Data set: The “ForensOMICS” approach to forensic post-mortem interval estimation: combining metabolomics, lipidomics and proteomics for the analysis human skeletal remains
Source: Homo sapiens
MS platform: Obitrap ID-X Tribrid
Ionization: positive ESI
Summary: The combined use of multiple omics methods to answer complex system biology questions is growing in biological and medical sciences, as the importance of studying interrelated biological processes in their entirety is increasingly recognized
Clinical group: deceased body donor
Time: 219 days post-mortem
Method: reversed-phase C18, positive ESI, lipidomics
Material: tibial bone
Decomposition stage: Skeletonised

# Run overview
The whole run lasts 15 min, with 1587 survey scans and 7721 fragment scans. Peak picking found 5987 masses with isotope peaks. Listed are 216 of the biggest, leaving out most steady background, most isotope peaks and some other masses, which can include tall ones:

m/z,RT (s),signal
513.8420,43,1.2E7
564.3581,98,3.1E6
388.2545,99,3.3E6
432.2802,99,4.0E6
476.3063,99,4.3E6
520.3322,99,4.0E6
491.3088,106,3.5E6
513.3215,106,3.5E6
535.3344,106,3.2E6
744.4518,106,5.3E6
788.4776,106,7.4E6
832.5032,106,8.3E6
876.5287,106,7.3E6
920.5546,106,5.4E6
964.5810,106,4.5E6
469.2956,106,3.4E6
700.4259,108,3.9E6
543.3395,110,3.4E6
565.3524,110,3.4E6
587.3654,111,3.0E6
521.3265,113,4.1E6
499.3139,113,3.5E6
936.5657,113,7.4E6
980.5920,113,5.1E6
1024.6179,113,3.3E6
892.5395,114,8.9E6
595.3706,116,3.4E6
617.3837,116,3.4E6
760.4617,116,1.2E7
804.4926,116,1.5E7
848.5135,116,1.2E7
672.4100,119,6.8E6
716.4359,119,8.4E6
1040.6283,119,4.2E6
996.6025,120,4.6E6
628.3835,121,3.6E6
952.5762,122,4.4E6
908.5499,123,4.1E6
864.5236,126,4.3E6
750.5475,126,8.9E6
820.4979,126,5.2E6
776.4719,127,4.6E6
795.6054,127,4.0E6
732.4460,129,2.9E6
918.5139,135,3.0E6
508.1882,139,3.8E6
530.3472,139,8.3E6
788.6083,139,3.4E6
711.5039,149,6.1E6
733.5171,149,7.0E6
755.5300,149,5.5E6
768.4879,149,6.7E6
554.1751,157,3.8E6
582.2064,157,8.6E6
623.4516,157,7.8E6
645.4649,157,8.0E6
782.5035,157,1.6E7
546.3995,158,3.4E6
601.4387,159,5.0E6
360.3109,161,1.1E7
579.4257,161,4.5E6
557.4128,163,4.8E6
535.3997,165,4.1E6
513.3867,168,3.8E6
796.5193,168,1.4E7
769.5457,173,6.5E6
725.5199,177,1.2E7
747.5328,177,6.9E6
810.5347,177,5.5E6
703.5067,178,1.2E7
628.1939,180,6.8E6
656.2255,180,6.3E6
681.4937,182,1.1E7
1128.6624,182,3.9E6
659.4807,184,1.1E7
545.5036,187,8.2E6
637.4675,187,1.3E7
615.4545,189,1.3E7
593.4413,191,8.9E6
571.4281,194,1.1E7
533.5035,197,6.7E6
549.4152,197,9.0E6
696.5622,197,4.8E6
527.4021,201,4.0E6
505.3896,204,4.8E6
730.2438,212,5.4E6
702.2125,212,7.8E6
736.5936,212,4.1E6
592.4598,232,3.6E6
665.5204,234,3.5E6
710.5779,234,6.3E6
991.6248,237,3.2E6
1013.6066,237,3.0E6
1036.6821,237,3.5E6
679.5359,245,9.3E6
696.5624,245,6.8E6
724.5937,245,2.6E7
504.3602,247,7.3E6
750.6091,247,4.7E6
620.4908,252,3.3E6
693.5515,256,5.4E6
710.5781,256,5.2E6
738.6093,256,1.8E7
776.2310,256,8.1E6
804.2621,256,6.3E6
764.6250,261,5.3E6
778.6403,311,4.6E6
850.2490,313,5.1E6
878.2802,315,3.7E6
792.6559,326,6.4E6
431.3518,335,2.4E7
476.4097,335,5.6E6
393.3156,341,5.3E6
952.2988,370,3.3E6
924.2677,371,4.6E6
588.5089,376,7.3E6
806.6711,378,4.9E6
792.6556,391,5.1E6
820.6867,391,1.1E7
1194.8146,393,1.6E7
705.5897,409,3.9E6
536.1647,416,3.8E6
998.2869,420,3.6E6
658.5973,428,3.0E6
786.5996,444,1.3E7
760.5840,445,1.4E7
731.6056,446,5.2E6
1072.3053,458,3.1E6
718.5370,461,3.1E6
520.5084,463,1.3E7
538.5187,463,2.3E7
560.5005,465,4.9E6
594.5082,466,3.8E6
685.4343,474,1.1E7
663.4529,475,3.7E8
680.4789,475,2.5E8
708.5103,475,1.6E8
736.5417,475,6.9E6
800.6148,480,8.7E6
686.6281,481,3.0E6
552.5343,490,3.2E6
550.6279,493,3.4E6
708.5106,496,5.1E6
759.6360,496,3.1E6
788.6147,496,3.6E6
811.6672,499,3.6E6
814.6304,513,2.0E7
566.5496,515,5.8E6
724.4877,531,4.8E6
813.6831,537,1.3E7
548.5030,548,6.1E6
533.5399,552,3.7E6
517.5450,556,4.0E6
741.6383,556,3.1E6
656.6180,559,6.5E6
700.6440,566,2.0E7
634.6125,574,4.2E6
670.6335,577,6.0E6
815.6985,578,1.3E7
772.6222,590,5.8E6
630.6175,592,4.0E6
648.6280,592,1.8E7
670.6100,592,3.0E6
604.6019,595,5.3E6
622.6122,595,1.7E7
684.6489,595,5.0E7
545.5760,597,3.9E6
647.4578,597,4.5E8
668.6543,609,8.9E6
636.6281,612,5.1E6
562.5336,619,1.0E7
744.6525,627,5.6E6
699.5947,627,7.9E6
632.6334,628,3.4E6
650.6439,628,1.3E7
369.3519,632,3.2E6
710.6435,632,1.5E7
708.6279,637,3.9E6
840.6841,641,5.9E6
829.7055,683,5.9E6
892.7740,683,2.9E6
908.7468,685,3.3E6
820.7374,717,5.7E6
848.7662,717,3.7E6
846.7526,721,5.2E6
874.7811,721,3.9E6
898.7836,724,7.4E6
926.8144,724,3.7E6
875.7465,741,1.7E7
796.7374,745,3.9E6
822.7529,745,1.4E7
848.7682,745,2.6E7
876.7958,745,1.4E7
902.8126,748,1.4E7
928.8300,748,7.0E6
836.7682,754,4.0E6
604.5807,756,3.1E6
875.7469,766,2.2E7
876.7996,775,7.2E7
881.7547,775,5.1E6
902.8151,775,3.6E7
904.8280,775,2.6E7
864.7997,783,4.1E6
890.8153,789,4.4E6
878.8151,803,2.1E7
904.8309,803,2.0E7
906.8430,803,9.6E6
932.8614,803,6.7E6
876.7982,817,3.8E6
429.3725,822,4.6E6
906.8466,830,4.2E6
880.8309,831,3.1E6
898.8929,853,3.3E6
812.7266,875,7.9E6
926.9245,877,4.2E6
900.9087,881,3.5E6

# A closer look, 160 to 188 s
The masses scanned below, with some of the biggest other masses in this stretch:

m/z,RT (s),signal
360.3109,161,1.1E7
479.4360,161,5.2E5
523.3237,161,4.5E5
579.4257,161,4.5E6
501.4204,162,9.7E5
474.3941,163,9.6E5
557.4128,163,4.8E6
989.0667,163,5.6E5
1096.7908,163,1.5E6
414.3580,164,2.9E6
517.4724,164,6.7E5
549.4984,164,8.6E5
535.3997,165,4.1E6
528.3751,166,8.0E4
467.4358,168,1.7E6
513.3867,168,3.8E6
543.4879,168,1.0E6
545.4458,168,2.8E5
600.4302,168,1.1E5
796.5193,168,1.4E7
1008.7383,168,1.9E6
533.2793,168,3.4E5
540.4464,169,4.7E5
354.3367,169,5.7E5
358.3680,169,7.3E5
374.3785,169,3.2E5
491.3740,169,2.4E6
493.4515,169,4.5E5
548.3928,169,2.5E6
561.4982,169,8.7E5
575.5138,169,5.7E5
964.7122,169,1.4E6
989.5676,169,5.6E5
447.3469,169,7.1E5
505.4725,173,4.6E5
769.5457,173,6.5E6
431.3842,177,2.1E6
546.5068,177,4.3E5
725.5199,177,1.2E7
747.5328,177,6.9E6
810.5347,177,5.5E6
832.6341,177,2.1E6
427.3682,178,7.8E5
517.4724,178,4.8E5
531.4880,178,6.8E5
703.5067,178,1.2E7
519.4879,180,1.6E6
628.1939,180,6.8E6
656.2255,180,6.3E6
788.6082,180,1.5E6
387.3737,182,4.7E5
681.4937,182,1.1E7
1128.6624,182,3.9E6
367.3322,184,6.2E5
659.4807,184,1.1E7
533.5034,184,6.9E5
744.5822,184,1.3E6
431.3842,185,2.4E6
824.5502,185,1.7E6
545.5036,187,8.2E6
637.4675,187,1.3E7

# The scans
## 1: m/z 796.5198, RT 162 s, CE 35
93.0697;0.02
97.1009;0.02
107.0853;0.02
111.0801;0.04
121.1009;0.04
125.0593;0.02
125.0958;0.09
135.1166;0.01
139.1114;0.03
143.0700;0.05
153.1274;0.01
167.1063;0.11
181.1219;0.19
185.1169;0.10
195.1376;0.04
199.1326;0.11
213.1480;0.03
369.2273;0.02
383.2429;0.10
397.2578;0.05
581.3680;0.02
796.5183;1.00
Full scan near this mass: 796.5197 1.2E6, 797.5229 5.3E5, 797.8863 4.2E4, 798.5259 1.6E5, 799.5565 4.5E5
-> C43H70O12, [M+NH4]+: Trinactin or an isomer (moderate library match). CCC1CC2CCC(O2)C(C)C(=O)OC(CC)CC2CCC(O2)C(C)C(=O)OC(CC)CC2CCC(O2)C(C)C(=O)OC(C)CC2CCC(O2)C(C)C(=O)O1. Belongs to Macrolides and analogues.
Annotated peaks:
m/z 796.5183 C43H74NO12+ (precursor)
m/z 397.2578 C22H37O6+
m/z 383.2429 C21H35O6+
m/z 199.1326 C11H19O3+
m/z 185.1169 C10H17O3+
m/z 181.1219 C11H17O2+
m/z 167.1063 C10H15O2+
m/z 153.1274 C10H17O+
m/z 143.0700 C7H11O3+
m/z 135.1166 C10H15+
m/z 125.0958 C8H13O+
m/z 121.1009 C9H13+
m/z 111.0801 C7H11O+
m/z 107.0853 C8H11+
m/z 93.0697 C7H9+

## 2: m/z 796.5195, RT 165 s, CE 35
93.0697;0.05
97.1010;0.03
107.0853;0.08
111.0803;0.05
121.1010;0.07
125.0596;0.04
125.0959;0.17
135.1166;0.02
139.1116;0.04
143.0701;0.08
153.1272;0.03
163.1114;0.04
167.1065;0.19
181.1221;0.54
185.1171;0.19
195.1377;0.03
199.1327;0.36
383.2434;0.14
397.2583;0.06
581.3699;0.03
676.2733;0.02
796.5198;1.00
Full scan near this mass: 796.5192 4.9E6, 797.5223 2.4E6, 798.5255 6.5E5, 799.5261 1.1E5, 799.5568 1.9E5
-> Composition C43H74NO12+; not identified further. Estimated probability 1.00. Likely class: Macrolides and analogues.
Annotated peaks:
m/z 796.5198 C43H74NO12+ (precursor)
m/z 397.2583 C22H37O6+
m/z 383.2434 C24H33NO3+•
m/z 199.1327 C11H19O3+
m/z 195.1377 C12H19O2+
m/z 185.1171 C10H17O3+
m/z 181.1221 C11H17O2+
m/z 167.1065 C10H15O2+
m/z 163.1114 C11H15O+
m/z 153.1272 C10H17O+
m/z 143.0701 C7H11O3+
m/z 139.1116 C9H15O+
m/z 135.1166 C10H15+
m/z 125.0959 C8H13O+
m/z 125.0596 C7H9O2+
m/z 121.1010 C9H13+
m/z 111.0803 C7H11O+
m/z 107.0853 C8H11+
m/z 97.1010 C7H13+
m/z 93.0697 C7H9+

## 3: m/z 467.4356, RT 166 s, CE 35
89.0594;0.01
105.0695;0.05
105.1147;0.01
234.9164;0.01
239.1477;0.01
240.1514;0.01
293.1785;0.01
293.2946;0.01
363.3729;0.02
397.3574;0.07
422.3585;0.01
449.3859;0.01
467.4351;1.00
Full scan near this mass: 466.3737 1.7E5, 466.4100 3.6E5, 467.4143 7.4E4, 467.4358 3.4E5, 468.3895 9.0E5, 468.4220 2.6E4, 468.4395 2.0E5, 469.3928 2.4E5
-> Likely formula C32H55N2 ([M]+, ion C32H55N2+). Estimated probability 0.94. Likely class: Azoles.
Chance of each structure for C32H55N2 [M]+:
CCCCCCCCCCCCCCCCc1n(CCCCC)cc[n+]1CCc1ccccc1 (in silico) 21%
something else 79%
Annotated peaks:
m/z 467.4351 C32H55N2+ (precursor)
m/z 397.3574 C27H45N2+
m/z 363.3729 C24H47N2+
m/z 293.2946 C19H37N2+
m/z 105.0695 C8H9+

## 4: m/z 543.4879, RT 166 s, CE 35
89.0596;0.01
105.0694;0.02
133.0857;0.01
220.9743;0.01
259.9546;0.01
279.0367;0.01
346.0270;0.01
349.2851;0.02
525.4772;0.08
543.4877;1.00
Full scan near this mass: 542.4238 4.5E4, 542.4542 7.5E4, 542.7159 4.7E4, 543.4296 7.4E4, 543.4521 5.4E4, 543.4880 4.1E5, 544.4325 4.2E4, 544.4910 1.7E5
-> Tentative composition C35H63N2O2+. Another ion of the same compound would help confirm this. Estimated probability 0.77.
Annotated peaks:
m/z 543.4877 C35H63N2O2+ (precursor)
m/z 525.4772 C35H61N2O+
m/z 349.2851 C21H37N2O2+
m/z 105.0694 C8H9+

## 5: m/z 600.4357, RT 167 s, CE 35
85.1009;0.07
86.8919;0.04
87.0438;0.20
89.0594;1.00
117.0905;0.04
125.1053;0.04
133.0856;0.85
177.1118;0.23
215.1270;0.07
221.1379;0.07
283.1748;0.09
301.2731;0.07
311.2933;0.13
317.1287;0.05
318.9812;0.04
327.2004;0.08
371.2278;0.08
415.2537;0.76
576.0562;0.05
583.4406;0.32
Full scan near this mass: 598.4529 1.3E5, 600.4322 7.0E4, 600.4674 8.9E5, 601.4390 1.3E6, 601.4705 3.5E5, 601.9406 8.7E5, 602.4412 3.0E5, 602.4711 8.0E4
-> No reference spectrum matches. No confident formula. Low-mass fragments fit 89.0594 C4H9O2+, 87.0438 C4H7O2+, 85.1009 C6H13+. The spectrum may be mixed.

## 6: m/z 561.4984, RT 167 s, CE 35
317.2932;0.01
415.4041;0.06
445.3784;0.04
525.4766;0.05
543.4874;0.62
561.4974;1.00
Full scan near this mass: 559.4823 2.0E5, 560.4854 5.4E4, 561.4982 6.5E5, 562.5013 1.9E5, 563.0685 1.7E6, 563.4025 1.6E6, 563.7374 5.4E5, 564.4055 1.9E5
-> Likely formula C35H64N2O3 ([M+H]+, ion C35H65N2O3+). Estimated probability 0.72.
Chance of each structure for C35H64N2O3 [M+H]+:
CCCCCCCCCCCCC(O)C1CCC(C(O)CCCCCCCCCCCCCc2ncccn2)O1 (in silico) 10%
CCCCCCCCCCCCCC(O)C1CCC(C(O)CCCCCCCCCCCCc2ncccn2)O1 (in silico) 3%
something else 87%
Annotated peaks:
m/z 561.4974 C35H65N2O3+ (precursor)
m/z 543.4874 C35H63N2O2+
m/z 525.4766 C35H61N2O+
m/z 445.3784 C28H49N2O2+
m/z 415.4041 C28H51N2+

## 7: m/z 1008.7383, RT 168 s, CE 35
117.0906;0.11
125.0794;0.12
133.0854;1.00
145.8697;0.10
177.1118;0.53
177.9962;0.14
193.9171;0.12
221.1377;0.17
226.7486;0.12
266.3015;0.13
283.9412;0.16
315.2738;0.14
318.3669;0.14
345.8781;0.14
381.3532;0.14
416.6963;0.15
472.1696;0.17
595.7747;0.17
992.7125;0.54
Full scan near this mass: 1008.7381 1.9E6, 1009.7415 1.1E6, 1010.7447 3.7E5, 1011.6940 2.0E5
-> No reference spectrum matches. No confident formula. Low-mass fragments fit 117.0906 C6H13O2+.

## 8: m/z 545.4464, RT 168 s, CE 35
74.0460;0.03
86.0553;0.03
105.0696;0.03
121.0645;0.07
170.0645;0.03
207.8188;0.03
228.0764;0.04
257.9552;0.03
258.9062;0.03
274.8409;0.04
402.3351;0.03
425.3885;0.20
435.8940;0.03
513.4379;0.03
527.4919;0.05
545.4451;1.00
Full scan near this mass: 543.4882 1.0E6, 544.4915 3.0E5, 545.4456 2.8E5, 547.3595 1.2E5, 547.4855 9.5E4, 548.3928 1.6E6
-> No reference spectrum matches. No confident formula. Low-mass fragments fit 121.0645 C8H9O+, 105.0696 C8H9+.

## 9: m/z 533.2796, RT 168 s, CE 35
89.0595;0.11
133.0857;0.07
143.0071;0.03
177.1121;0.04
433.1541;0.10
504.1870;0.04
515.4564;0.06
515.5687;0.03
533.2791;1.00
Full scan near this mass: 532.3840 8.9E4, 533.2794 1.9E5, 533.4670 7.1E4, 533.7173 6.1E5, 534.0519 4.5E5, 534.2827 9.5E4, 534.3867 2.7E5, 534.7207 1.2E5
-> Likely formula C35H36N2O3 ([M+H]+, ion C35H37N2O3+). Estimated probability 0.81. Likely class: Benzopyrans. This scan alone may not settle the call. The spectrum may be mixed.
Chance of each structure for C35H36N2O3 [M+H]+:
2-Anilino-3-methyl-6-(dibutylamino)fluoran, CCCCN(CCCC)c1ccc2c(c1)Oc1cc(C)c(Nc3ccccc3)cc1C21OC(=O)c2ccccc21 22%
CCCCCCN(CC)c1ccc2c(c1)Oc1cc(C)c(Nc3ccccc3)cc1C21OC(=O)c2ccccc21 8%
CCCCN(CCCC)c1ccc2c(c1)Oc1cc(Nc3ccccc3)c(C)cc1C21OC(=O)c2ccccc21 3%
CCCCN(CCCC)c1ccc2c(c1)C1(OC(=O)c3ccccc31)c1cc(Nc3ccccc3)c(C)cc1O2 3%
something else 64%
Annotated peaks:
m/z 533.2791 C35H37N2O3+ (precursor)
m/z 433.1541 C28H21N2O3+

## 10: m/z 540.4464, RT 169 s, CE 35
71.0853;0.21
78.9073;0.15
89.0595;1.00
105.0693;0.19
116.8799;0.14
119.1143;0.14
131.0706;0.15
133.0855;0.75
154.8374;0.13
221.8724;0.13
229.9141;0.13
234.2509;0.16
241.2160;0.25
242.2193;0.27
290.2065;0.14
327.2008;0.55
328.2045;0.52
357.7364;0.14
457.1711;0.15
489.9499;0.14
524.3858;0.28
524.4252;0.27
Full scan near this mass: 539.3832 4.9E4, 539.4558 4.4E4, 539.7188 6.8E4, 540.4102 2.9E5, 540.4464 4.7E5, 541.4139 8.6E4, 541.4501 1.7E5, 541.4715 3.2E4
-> Tentative composition C29H58N5O4+. The call may need more than this one scan. Estimated probability 0.65.
Annotated peaks:
m/z 327.2008 C15H27N4O4+
m/z 290.2065 C13H28N3O4+
m/z 241.2160 C15H29O2+
m/z 131.0706 C6H11O3+
m/z 105.0693 C8H9+
m/z 71.0853 C5H11+

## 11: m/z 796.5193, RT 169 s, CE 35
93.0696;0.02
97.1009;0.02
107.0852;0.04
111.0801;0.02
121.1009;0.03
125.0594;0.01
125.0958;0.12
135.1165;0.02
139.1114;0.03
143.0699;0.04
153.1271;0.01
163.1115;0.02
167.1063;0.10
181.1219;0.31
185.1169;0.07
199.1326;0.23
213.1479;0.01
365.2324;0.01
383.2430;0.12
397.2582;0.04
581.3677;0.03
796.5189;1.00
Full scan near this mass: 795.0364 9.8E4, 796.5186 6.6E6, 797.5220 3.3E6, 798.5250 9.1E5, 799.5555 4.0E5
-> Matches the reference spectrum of Trinactin. Formula C43H70O12, ion [M+NH4]+, structure O1C2CCC1C(C)C(=O)OC(C)CC1CCC(O1)C(C)C(=O)OC(CC)CC1CCC(O1)C(C)C(=O)OC(CC)CC1CCC(O1)C(C)C(=O)OC(CC)C2. Compound class: Macrolides and analogues.
Annotated peaks:
m/z 796.5189 C43H74NO12+ (precursor)
m/z 397.2582 C22H37O6+
m/z 383.2430 C21H35O6+
m/z 365.2324 C21H33O5+
m/z 199.1326 C11H19O3+
m/z 185.1169 C10H17O3+
m/z 181.1219 C11H17O2+
m/z 167.1063 C10H15O2+
m/z 163.1115 C11H15O+
m/z 153.1271 C10H17O+
m/z 143.0699 C7H11O3+
m/z 135.1165 C10H15+
m/z 125.0958 C8H13O+
m/z 121.1009 C9H13+
m/z 111.0801 C7H11O+
m/z 107.0852 C8H11+
m/z 93.0696 C7H9+

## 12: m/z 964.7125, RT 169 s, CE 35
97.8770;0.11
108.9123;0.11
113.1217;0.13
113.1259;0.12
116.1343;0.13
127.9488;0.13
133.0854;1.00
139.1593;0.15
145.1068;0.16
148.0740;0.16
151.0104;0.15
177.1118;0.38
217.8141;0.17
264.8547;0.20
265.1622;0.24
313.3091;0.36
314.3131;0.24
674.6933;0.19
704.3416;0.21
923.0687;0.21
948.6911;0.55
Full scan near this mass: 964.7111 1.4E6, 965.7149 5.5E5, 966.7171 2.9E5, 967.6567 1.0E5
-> Composition C48H102NO17+; not identified further. This scan alone may not settle the call.

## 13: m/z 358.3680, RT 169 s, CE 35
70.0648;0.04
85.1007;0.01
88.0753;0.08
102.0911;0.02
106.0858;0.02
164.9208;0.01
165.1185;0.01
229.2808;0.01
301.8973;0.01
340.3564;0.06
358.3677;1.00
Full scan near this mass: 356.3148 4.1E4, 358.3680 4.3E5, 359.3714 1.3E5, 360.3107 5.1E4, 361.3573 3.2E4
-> Composition C22H48NO2+; not identified further. Estimated probability 1.00.
Annotated peaks:
m/z 358.3677 C22H48NO2+ (precursor)
m/z 340.3564 C22H46NO+
m/z 85.1007 C6H13+

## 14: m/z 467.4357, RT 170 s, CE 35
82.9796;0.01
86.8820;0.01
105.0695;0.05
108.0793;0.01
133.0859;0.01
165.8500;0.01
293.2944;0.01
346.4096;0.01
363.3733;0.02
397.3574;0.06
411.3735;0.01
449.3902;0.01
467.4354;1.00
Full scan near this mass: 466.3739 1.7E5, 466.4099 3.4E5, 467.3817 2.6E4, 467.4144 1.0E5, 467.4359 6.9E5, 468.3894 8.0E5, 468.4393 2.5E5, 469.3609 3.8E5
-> Likely formula C32H55N2 ([M]+, ion C32H55N2+). Estimated probability 0.93. Likely class: Azoles.
Chance of each structure for C32H55N2 [M]+:
CCCCCCCCCCCCCCCCc1n(CCCCC)cc[n+]1CCc1ccccc1 (in silico) 21%
something else 79%
Annotated peaks:
m/z 467.4354 C32H55N2+ (precursor)
m/z 411.3735 C28H47N2+
m/z 397.3574 C27H45N2+
m/z 363.3733 C24H47N2+
m/z 293.2944 C19H37N2+
m/z 105.0695 C8H9+

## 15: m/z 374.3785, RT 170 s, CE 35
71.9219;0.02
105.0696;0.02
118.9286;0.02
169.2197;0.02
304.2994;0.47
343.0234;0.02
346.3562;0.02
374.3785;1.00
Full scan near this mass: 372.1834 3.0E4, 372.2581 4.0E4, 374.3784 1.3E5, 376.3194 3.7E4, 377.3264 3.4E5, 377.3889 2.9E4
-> Composition C26H48N+; not identified further. Estimated probability 0.96. Likely class: Pyridines and derivatives. This scan alone may not settle the call.
Chance of each structure for C26H48N [M]+:
3,5-dioctyl-1-pentylpyridin-1-ium, CCCCCCCCc1cc(CCCCCCCC)c[n+](CCCCC)c1 11%
3,4-dioctyl-1-pentylpyridin-1-ium, CCCCCCCCc1cc[n+](CCCCC)cc1CCCCCCCC 4%
4-hexadecyl-1-pentylpyridin-1-ium, CCCCCCCCCCCCCCCCc1cc[n+](CCCCC)cc1 3%
something else 82%
Annotated peaks:
m/z 374.3785 C26H48N+ (precursor)
m/z 304.2994 C21H38N+
m/z 105.0696 C8H9+

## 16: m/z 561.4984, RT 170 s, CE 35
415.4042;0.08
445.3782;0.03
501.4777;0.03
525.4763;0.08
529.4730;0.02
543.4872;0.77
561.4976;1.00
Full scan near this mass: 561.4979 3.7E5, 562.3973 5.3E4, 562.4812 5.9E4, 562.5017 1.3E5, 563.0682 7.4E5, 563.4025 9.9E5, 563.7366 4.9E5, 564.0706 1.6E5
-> Likely formula C35H64N2O3 ([M+H]+, ion C35H65N2O3+). Estimated probability 0.72.
Chance of each structure for C35H64N2O3 [M+H]+:
CCCCCCCCCCCCC(O)C1CCC(C(O)CCCCCCCCCCCCCc2ncccn2)O1 (in silico) 10%
CCCCCCCCCCCCCC(O)C1CCC(C(O)CCCCCCCCCCCCc2ncccn2)O1 (in silico) 3%
something else 87%
Annotated peaks:
m/z 561.4976 C35H65N2O3+ (precursor)
m/z 543.4872 C35H63N2O2+
m/z 525.4763 C35H61N2O+
m/z 445.3782 C28H49N2O2+
m/z 415.4042 C28H51N2+

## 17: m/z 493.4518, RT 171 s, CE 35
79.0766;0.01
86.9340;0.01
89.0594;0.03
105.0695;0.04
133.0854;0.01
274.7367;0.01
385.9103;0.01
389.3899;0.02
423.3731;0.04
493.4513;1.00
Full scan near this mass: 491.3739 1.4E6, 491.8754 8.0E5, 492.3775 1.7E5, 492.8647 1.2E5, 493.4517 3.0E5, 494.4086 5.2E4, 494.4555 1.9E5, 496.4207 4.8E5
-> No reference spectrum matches. No confident formula. Low-mass fragments fit 105.0695 C8H9+, 89.0594 C4H9O2+.

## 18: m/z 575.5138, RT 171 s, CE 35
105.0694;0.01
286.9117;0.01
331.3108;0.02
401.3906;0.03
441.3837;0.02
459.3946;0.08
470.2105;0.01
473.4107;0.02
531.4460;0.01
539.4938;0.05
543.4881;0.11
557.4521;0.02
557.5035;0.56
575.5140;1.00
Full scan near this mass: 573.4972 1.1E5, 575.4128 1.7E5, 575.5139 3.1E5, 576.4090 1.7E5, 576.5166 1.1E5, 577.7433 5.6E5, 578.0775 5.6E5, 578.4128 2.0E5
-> Tentative composition C36H67N2O3+. Estimated probability 0.67.
Annotated peaks:
m/z 575.5140 C36H67N2O3+ (precursor)
m/z 557.5035 C36H65N2O2+
m/z 543.4881 C35H63N2O2+
m/z 539.4938 C36H63N2O+
m/z 459.3946 C29H51N2O2+
m/z 331.3108 C22H39N2+

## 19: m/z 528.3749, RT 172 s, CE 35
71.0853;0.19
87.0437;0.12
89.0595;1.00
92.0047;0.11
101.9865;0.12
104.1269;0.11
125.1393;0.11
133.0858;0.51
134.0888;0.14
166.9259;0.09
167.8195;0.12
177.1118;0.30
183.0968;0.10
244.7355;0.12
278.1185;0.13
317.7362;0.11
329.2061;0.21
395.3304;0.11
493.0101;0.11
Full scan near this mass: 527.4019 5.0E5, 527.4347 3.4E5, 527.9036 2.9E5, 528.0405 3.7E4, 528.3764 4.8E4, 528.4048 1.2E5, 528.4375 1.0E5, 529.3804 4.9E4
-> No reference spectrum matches. No confident formula. Low-mass fragments fit 89.0595 C4H9O2+, 87.0437 C4H7O2+, 71.0853 C5H11+. The spectrum may be mixed.

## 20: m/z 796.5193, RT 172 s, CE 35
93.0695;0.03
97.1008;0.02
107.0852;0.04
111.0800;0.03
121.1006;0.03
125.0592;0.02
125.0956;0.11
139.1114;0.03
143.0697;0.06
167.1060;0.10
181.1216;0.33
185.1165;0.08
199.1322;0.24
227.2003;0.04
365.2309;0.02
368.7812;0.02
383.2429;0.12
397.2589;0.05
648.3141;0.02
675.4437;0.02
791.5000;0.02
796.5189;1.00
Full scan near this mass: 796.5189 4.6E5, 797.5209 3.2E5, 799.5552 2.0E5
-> [M+NH4]+ of C43H70O12. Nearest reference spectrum Trinactin, CC1C(=O)OC(C)CC2CCC(O2)C(C)C(=O)OC(CC)CC2CCC(O2)C(C)C(=O)OC(CC)CC2CCC(O2)C(C)C(=O)OC(CC)CC2CCC1O2; the fit is partial, so an isomer is as likely. Class: Macrolides and analogues.
Annotated peaks:
m/z 796.5189 C43H74NO12+ (precursor)
m/z 397.2589 C25H35NO3+•
m/z 383.2429 C21H35O6+
m/z 365.2309 C21H33O5+
m/z 199.1322 C11H19O3+
m/z 185.1165 C10H17O3+
m/z 181.1216 C11H17O2+
m/z 167.1060 C10H15O2+
m/z 143.0697 C7H11O3+
m/z 125.0956 C8H13O+
m/z 121.1006 C9H13+
m/z 111.0800 C7H11O+
m/z 107.0852 C8H11+
m/z 93.0695 C7H9+

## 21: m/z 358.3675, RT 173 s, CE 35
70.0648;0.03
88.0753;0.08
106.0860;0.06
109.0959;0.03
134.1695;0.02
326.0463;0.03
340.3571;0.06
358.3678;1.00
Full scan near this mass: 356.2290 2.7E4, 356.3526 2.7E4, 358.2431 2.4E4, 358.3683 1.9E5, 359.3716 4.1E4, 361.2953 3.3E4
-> Composition C22H48NO2+; not identified further. Estimated probability 1.00.
Annotated peaks:
m/z 358.3678 C22H48NO2+ (precursor)
m/z 340.3571 C22H46NO+

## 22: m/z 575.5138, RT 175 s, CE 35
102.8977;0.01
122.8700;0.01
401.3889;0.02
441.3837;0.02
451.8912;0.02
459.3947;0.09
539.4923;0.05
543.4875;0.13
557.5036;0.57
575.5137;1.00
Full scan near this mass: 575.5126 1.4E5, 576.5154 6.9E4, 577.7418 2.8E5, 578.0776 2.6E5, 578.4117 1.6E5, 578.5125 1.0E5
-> Tentative composition C36H67N2O3+. Estimated probability 0.67.
Annotated peaks:
m/z 575.5137 C36H67N2O3+ (precursor)
m/z 557.5036 C36H65N2O2+
m/z 543.4875 C35H63N2O2+
m/z 539.4923 C36H63N2O+
m/z 459.3947 C29H51N2O2+

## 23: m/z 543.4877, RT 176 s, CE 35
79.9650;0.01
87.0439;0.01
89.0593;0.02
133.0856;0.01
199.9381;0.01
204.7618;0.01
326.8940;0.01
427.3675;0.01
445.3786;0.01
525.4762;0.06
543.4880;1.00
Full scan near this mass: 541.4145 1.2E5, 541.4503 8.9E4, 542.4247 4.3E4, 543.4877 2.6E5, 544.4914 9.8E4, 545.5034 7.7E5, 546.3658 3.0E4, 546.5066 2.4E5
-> Comes out with scan 6, whose fragments include this mass, so it may be a piece broken off in the ion source. Without that clue: Tentative composition C35H63N2O2+. Estimated probability 0.74.
Annotated peaks:
m/z 543.4880 C35H63N2O2+ (precursor)
m/z 525.4762 C35H61N2O+
m/z 445.3786 C28H49N2O2+
m/z 427.3675 C28H47N2O+
m/z 87.0439 C4H7O2+

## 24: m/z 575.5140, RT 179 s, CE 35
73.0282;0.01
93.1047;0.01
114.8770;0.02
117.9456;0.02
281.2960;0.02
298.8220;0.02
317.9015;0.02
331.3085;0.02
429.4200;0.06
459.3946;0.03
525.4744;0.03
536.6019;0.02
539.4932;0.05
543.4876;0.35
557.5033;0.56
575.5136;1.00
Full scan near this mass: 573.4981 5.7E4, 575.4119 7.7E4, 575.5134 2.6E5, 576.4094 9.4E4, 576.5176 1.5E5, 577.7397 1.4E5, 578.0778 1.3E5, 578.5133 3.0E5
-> Tentative composition C36H67N2O3+. Estimated probability 0.67.
Annotated peaks:
m/z 575.5136 C36H67N2O3+ (precursor)
m/z 557.5033 C36H65N2O2+
m/z 543.4876 C35H63N2O2+
m/z 539.4932 C36H63N2O+
m/z 525.4744 C35H61N2O+
m/z 459.3946 C29H51N2O2+
m/z 429.4200 C29H53N2+

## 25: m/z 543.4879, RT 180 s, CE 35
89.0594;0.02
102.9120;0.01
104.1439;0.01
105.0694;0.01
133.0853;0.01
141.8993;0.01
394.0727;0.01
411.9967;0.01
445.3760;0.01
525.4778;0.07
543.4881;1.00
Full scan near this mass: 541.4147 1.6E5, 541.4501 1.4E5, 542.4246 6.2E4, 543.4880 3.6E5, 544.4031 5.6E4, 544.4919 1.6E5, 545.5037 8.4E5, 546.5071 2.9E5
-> This mass peaks at the same time as that of scan 6, which has this ion among its fragments, so it may be a piece formed before the scan. From this scan alone: Tentative composition C35H63N2O2+. This scan alone may not settle the call. Estimated probability 0.72.
Annotated peaks:
m/z 543.4881 C35H63N2O2+ (precursor)
m/z 525.4778 C35H61N2O+
m/z 445.3760 C28H49N2O2+
m/z 105.0694 C8H9+

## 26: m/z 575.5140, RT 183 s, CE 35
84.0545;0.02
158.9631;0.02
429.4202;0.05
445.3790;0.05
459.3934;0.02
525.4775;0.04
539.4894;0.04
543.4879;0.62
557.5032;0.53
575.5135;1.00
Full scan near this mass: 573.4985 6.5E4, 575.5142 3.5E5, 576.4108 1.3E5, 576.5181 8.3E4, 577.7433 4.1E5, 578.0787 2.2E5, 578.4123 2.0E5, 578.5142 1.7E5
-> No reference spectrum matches. Formula candidates: C36H67N2O3+, score 0.86. If right, neutral C36H66N2O3, [M+H]+. Under C36H67N2O3+: peaks explained: 557.5032 C36H65N2O2+, 543.4879 C35H63N2O2+, 525.4775 C35H61N2O+, 445.3790 C28H49N2O2+, 429.4202 C29H53N2+. Neutral losses: H2O to 557.5032, CH4O to 543.4879.

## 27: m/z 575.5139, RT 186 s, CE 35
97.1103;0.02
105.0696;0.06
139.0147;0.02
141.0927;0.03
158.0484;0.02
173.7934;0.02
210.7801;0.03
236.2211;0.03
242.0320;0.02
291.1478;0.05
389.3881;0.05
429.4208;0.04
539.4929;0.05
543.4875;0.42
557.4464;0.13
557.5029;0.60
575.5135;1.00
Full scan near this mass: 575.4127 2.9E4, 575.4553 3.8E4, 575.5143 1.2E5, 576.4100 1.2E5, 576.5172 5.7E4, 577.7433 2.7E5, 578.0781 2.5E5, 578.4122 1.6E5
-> Level 4: C36H66N2O3 | [M+H]+.
Annotated peaks:
m/z 575.5135 C36H67N2O3+ (precursor)
m/z 557.5029 C36H65N2O2+
m/z 543.4875 C35H63N2O2+
m/z 539.4929 C36H63N2O+
m/z 429.4208 C29H53N2+
m/z 389.3881 C26H49N2+
m/z 105.0696 C8H9+

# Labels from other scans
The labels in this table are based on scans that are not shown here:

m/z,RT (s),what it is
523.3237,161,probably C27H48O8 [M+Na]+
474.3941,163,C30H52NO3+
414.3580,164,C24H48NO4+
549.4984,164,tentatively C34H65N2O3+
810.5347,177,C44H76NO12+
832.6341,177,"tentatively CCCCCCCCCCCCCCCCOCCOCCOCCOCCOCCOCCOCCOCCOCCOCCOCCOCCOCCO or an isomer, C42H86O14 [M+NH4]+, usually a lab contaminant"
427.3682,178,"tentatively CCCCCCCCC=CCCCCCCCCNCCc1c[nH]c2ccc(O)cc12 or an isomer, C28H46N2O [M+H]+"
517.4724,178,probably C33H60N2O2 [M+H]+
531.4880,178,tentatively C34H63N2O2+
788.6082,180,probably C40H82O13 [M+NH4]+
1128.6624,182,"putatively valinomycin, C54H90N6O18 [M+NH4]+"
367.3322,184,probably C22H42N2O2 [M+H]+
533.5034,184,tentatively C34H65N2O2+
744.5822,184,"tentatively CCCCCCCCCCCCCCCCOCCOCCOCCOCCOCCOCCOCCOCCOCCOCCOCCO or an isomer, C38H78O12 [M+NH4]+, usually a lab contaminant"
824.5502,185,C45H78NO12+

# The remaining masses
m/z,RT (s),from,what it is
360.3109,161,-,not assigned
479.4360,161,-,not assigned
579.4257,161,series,"probably a PEG-type polymer or detergent, one of a series 44.026 Da apart in neutral mass"
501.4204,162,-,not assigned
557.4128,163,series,"probably a PEG-type polymer or detergent, one of a series 44.026 Da apart in neutral mass"
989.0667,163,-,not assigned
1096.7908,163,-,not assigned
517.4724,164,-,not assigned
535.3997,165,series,"probably a PEG-type polymer or detergent, one of a series 44.026 Da apart in neutral mass"
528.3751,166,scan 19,not assigned
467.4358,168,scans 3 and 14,probably C32H55N2 [M]+
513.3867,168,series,"probably a PEG-type polymer or detergent, one of a series 44.026 Da apart in neutral mass"
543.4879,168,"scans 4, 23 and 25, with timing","C35H63N2O2+, probably an in-source fragment of the molecule that gives 561.4982 (C35H64N2O3)"
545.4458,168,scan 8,not assigned
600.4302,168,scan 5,not assigned
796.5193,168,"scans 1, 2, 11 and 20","putatively Trinactin, C43H70O12 [M+NH4]+"
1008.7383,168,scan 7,not assigned
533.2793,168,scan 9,probably C35H36N2O3 [M+H]+ (the spectrum may be mixed)
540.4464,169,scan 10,tentatively C29H58N5O4+
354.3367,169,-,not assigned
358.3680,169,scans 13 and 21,C22H48NO2+
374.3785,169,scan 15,probably C26H48N+
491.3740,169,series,"probably a PEG-type polymer or detergent, one of a series 44.026 Da apart in neutral mass"
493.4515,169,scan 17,not assigned
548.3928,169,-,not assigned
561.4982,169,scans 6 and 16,probably C35H64N2O3 [M+H]+
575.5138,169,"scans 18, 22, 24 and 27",probably C36H66N2O3 [M+H]+
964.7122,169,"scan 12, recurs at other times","probably C48H102NO17+ (perhaps background, or a peak's tail)"
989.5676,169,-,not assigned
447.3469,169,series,"probably a PEG-type polymer or detergent, one of a series 44.026 Da apart in neutral mass"
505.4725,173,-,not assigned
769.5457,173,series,"probably a PEG-type polymer or detergent, one of a series 44.026 Da apart in neutral mass"
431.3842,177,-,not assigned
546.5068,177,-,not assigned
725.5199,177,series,"probably a PEG-type polymer or detergent, one of a series 44.026 Da apart in neutral mass"
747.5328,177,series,"probably a PEG-type polymer or detergent, one of a series 44.026 Da apart in neutral mass"
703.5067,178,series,"probably a PEG-type polymer or detergent, one of a series 44.026 Da apart in neutral mass"
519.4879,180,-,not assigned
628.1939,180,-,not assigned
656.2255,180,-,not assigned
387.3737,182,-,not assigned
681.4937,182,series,"probably a PEG-type polymer or detergent, one of a series 44.026 Da apart in neutral mass"
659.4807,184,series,"probably a PEG-type polymer or detergent, one of a series 44.026 Da apart in neutral mass"
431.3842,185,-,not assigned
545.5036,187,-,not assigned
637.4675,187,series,"probably a PEG-type polymer or detergent, one of a series 44.026 Da apart in neutral mass"

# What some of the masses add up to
- At 169 s, 2 masses probably come from one molecule, C35H64N2O3: 561.4982 [M+H]+ and 543.4879 fragment.